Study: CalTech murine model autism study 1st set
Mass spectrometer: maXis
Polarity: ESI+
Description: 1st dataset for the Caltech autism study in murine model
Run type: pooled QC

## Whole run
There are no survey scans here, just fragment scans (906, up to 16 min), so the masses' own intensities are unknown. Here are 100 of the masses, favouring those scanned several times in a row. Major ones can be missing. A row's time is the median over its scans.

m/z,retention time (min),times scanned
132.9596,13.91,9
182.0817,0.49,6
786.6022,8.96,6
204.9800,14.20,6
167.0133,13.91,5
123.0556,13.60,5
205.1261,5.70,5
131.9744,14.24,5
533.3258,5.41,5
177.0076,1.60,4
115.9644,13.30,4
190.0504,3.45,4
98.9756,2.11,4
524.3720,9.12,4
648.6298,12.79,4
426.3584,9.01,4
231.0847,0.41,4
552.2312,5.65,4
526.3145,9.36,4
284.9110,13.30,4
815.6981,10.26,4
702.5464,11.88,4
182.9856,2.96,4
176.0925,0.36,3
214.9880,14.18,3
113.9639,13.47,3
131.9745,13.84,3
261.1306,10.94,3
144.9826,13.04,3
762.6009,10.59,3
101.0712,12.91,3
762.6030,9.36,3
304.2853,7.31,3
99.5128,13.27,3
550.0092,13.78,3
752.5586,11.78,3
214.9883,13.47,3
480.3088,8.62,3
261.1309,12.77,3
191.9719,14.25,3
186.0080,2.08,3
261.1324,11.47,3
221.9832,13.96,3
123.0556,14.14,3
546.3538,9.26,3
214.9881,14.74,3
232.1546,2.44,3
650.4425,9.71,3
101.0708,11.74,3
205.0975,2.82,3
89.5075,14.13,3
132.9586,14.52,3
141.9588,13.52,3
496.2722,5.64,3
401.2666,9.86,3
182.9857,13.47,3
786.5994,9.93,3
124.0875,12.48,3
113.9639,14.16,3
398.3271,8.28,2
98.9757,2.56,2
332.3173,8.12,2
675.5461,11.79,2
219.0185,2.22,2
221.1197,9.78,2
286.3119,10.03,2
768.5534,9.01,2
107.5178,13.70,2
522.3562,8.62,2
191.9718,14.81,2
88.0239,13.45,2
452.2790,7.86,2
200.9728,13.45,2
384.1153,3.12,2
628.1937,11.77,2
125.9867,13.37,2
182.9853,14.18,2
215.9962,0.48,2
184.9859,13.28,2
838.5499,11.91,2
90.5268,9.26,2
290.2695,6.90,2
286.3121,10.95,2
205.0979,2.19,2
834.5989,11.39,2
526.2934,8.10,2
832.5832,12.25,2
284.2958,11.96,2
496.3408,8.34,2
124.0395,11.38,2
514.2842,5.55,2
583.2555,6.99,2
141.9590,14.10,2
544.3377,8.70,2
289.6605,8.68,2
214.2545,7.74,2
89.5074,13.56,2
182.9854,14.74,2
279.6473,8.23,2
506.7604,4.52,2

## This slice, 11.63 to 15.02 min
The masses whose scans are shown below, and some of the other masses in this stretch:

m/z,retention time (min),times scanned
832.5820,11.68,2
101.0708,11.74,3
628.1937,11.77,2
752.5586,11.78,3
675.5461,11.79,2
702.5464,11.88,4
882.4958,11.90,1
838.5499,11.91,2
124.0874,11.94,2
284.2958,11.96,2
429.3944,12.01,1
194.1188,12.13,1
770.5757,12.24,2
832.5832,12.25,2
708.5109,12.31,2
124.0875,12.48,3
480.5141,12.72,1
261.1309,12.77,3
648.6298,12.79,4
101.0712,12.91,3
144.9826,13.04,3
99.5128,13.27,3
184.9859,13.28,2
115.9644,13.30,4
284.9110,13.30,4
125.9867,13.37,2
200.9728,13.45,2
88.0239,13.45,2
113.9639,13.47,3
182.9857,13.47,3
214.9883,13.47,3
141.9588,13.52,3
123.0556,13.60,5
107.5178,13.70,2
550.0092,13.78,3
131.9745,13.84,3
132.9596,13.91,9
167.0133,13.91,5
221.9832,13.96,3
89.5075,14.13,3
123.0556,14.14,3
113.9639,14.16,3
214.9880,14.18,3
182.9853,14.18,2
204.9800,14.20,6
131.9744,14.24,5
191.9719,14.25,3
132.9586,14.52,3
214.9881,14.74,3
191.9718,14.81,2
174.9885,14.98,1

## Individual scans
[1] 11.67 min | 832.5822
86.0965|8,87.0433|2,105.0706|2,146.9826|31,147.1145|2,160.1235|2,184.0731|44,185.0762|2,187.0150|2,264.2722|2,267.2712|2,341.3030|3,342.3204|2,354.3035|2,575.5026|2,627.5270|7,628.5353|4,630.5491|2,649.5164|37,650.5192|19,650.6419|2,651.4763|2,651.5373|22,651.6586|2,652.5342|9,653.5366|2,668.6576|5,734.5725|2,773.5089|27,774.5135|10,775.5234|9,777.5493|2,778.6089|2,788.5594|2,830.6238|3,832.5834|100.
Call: Tentative composition C46H84NNaO8P+. Estimated probability 0.61. Likely class: Glycerophospholipids.
Assigned peaks: 86.0965 C5H12N+ | 105.0706 C8H9+ | 146.9826 C4H4O4P+ | 341.3030 C21H41O3+ | 628.5353 C35H76NNaO4P+ | 650.5192 C37H74NNaO4P+ | 652.5342 C37H76NNaO4P+ | 773.5089 C43H75NaO8P+ loss of C3H9N | 775.5234 C43H77NaO8P+ loss of C3H7N | 832.5834 C46H84NNaO8P+ (precursor)

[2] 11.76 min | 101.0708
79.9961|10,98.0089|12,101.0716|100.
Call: Tentative composition C4H9N2O+. This scan alone may not settle the call.

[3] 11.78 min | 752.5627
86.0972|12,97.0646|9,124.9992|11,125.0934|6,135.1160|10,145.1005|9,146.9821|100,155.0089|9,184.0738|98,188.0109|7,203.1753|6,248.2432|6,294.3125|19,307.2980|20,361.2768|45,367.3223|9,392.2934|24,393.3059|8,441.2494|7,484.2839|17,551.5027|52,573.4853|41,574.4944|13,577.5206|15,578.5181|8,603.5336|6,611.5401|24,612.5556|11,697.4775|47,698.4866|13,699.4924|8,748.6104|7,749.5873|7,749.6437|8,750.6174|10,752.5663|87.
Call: Precursor loses C2H8NO4P to 611.5401. No confident formula. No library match.

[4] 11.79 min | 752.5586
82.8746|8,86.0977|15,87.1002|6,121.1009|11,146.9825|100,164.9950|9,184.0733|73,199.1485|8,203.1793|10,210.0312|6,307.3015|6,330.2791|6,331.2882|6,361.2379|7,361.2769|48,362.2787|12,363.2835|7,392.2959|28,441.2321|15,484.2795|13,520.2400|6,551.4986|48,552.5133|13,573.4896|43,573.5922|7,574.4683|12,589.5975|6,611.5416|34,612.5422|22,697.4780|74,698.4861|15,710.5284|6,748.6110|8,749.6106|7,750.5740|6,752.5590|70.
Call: Tentative composition C43H79NO7P+. Estimated probability 0.52.
Assigned peaks: 121.1009 C9H13+ | 146.9825 C4H4O4P+ | 164.9950 C4H6O5P+ | 184.0733 C5H15NO4P+ | 199.1485 C15H19+ | 203.1793 C15H23+ | 210.0312 C9H9NO3P+ | 330.2791 C22H36NO+ | 361.2379 C22H33O4+ | 361.2769 C26H35N+• | 392.2959 C27H38NO+ | 484.2795 C25H43NO6P+ | 551.4986 C35H67O4+ | 552.5133 C38H66NO+ | 573.5922 C40H77O+ | 611.5416 C41H71O3+ | 612.5422 C37H75NO3P+ | 752.5590 C43H79NO7P+ (precursor)

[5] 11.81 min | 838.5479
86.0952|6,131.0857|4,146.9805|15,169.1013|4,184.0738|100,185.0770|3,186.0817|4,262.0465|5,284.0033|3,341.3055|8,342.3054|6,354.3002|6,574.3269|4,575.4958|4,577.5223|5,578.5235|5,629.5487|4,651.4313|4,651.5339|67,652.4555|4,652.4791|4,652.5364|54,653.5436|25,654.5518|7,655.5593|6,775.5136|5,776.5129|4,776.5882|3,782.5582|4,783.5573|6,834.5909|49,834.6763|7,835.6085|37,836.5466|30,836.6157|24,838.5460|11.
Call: A weak lead: PS 40:6, C46H78NO10P, [M+H]+. The selected precursor is its M+2 isotope peak. Estimated probability 0.64.

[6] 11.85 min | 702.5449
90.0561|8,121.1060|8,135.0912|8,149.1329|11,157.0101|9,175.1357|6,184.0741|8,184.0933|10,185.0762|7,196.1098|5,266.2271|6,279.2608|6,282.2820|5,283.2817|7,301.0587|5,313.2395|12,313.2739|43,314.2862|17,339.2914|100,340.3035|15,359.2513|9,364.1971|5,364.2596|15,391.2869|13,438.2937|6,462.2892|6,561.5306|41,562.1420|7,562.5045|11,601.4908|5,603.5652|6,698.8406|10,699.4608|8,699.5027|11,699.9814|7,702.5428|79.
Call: The ion is C39H77NO7P+. This scan alone may not settle the call. Estimated probability 0.93.
Assigned peaks: 149.1329 C11H17+ | 196.1098 C7H19NO3P+ | 313.2395 C21H31NO+• | 313.2739 C19H37O3+ | 339.2914 C24H37N+• | 438.2937 C21H45NO6P+ | 601.4908 C35H70O5P+ | 702.5428 C39H77NO7P+ (precursor)

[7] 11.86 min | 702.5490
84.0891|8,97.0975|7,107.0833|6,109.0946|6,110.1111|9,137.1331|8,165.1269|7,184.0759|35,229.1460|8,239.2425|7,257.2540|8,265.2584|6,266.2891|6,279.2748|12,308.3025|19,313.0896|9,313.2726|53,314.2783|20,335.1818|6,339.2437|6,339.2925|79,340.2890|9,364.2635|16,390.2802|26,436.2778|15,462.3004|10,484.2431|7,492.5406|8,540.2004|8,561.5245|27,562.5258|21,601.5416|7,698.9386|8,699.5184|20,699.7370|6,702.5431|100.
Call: No confident formula. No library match.

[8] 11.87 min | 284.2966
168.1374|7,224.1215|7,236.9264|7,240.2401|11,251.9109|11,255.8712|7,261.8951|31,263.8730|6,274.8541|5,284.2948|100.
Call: Tentative composition C18H38NO+. This scan alone may not settle the call.

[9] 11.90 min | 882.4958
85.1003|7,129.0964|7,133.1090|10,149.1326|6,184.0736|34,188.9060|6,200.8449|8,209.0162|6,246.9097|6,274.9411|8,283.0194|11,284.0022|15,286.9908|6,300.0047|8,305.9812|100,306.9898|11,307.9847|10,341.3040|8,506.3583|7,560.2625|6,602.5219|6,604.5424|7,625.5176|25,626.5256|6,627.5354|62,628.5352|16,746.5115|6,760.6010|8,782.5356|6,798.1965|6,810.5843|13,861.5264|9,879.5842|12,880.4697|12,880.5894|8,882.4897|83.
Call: No confident formula. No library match.

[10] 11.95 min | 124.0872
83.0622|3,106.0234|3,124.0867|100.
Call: Tentative composition C6H10N3+. This scan alone may not settle the call.

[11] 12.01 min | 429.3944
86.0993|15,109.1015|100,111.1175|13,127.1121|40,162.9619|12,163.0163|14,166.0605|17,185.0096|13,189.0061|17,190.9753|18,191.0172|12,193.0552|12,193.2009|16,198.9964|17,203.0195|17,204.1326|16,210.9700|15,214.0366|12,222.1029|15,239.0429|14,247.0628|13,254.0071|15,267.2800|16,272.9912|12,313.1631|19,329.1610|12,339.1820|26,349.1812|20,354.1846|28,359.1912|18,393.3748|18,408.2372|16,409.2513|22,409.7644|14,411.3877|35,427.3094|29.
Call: Tentative composition C26H53O4+. Much of the strong signal is not assigned to this ion.

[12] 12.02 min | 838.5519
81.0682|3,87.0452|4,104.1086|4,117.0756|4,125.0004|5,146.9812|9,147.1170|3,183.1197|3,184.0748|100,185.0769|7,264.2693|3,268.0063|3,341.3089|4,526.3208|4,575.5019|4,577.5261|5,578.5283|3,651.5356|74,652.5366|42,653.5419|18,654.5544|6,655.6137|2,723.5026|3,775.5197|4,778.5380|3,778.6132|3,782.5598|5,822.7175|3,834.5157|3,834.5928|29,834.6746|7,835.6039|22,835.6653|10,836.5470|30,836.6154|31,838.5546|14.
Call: Tentative composition C46H79NO10P+. The selected precursor is its M+2 isotope peak.

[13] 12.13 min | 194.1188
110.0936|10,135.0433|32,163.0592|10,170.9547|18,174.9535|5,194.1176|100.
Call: Tentative composition C11H16NO2+. This scan alone may not settle the call.

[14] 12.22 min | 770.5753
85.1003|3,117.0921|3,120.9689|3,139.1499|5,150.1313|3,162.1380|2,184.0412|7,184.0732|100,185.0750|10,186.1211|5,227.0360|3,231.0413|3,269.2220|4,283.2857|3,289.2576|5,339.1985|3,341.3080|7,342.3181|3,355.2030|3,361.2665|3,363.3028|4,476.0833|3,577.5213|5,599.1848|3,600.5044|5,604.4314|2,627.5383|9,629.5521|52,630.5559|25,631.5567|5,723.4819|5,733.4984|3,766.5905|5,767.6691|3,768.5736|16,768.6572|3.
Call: The ion is C43H81NO8P+. Estimated probability 1.00.
Assigned peaks: 184.0732 C5H15NO4P+ | 629.5521 C41H73O4+

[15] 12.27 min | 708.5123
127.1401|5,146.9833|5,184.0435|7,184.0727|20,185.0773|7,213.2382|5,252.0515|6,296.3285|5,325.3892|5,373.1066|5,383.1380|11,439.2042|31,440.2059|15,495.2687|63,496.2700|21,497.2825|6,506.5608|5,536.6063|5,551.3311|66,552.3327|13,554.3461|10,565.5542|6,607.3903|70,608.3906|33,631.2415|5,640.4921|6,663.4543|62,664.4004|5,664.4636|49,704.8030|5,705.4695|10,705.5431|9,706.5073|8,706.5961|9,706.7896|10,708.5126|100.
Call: Tentative composition C37H75NO9P+. This scan alone may not settle the call. Estimated probability 0.68.
Assigned peaks: 146.9833 C4H4O4P+ | 184.0727 C5H15NO4P+ | 296.3285 C20H42N+ | 439.2042 C19H36O9P+ | 495.2687 C23H44O9P+ | 497.2825 C23H46O9P+ | 506.5608 C35H72N+ | 551.3311 C27H52O9P+ | 554.3461 C26H53NO9P+ | 607.3903 C31H60O9P+ | 640.4921 C33H71NO8P+ loss of C4H4O | 663.4543 C35H68O9P+ loss of C2H7N | 708.5126 C37H75NO9P+ (precursor)

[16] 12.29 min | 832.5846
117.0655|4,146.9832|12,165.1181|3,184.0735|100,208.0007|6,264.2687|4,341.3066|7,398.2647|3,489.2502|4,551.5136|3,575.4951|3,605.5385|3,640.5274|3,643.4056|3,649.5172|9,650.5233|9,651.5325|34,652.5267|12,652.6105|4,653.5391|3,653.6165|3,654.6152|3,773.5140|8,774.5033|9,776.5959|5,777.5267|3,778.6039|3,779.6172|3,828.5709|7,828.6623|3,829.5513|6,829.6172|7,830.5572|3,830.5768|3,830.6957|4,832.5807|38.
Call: A weak lead: PC 40:7, C48H82NO8P, [M+H]+. Estimated probability 0.55.
Assigned peaks: 146.9832 C4H4O4P+ | 184.0735 C5H15NO4P+ | 773.5140 C45H74O8P+ loss of C3H9N | 774.5033 C44H73NO8P+ loss of C4H10 | 832.5807 C48H83NO8P+ (precursor)

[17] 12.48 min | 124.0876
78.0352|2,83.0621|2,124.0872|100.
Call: The ion is C6H10N3+. This scan alone may not settle the call.

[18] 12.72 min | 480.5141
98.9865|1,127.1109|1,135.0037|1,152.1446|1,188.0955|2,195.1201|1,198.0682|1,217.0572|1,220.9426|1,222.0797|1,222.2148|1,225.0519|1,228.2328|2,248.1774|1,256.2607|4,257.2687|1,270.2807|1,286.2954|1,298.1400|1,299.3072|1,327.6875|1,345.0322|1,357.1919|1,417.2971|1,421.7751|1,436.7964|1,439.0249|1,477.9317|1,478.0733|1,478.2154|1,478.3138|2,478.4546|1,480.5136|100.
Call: Tentative composition C32H66NO+.

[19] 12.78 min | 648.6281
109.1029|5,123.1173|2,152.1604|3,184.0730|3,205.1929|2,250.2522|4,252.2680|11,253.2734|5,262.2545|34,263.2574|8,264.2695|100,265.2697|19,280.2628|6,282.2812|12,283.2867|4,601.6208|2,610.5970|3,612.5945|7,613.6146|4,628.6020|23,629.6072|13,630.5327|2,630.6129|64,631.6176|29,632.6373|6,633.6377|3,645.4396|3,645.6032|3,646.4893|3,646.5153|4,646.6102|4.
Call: Likely formula C42H81NO3 ([M+H]+, ion C42H82NO3+). Estimated probability 0.97. Likely class: Sphingolipids.
Assigned peaks: 252.2680 C17H34N+ | 264.2695 C18H34N+ | 280.2628 C18H34NO+ | 629.6072 C42H79NO2+• | 630.6129 C42H80NO2+ loss of H2O

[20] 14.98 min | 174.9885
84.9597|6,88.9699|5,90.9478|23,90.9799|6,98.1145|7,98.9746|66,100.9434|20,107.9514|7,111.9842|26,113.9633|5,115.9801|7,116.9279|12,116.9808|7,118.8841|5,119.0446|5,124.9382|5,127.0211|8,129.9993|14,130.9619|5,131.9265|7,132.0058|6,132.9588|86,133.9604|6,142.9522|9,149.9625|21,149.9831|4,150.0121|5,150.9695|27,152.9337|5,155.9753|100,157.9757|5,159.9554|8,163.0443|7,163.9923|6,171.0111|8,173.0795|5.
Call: Tentative composition C5H4NO4S+. The selected precursor is its M+1 isotope peak. Estimated probability 0.64.

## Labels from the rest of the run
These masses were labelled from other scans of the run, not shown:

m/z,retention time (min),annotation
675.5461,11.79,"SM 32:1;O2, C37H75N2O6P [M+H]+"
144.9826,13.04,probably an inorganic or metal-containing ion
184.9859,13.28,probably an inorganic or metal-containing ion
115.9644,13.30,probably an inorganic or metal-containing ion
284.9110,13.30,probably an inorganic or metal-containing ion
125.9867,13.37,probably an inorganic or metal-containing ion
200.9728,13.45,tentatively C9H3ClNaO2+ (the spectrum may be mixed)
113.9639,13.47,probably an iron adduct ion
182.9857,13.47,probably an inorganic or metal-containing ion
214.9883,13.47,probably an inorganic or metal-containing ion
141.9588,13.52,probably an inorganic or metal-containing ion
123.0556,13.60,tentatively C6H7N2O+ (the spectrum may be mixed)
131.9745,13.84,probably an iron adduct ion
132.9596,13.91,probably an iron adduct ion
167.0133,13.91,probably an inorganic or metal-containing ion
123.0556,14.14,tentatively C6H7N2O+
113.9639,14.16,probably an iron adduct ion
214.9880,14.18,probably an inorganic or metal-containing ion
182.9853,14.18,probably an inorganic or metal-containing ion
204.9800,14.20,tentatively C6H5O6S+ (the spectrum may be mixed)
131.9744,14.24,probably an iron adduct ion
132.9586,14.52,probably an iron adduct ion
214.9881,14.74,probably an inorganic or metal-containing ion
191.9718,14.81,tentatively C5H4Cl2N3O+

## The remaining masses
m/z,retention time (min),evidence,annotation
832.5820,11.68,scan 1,tentatively C46H84NNaO8P+
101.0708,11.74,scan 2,tentatively C4H9N2O+
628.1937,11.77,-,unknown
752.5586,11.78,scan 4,tentatively C43H79NO7P+
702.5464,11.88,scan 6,probably C39H77NO7P+
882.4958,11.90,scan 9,unknown
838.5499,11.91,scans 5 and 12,perhaps an isotope peak of C46H79NO10P+
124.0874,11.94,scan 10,tentatively C6H10N3+
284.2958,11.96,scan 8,tentatively C18H38NO+
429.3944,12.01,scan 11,tentatively C26H53O4+ (the spectrum may be mixed)
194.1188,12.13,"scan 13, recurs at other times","tentatively C11H16NO2+ (perhaps background, or a peak's tail)"
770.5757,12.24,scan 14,C43H81NO8P+
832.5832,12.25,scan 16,"tentatively PC 40:7, C48H82NO8P [M+H]+"
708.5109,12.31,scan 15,tentatively C37H75NO9P+
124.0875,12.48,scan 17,probably C6H10N3+
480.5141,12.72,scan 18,tentatively C32H66NO+
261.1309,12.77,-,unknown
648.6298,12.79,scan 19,probably C42H81NO3 [M+H]+
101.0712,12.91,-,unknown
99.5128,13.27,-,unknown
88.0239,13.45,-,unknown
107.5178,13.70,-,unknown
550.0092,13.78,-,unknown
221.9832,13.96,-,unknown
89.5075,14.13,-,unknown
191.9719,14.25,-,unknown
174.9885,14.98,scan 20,perhaps an isotope peak of C5H4NO4S+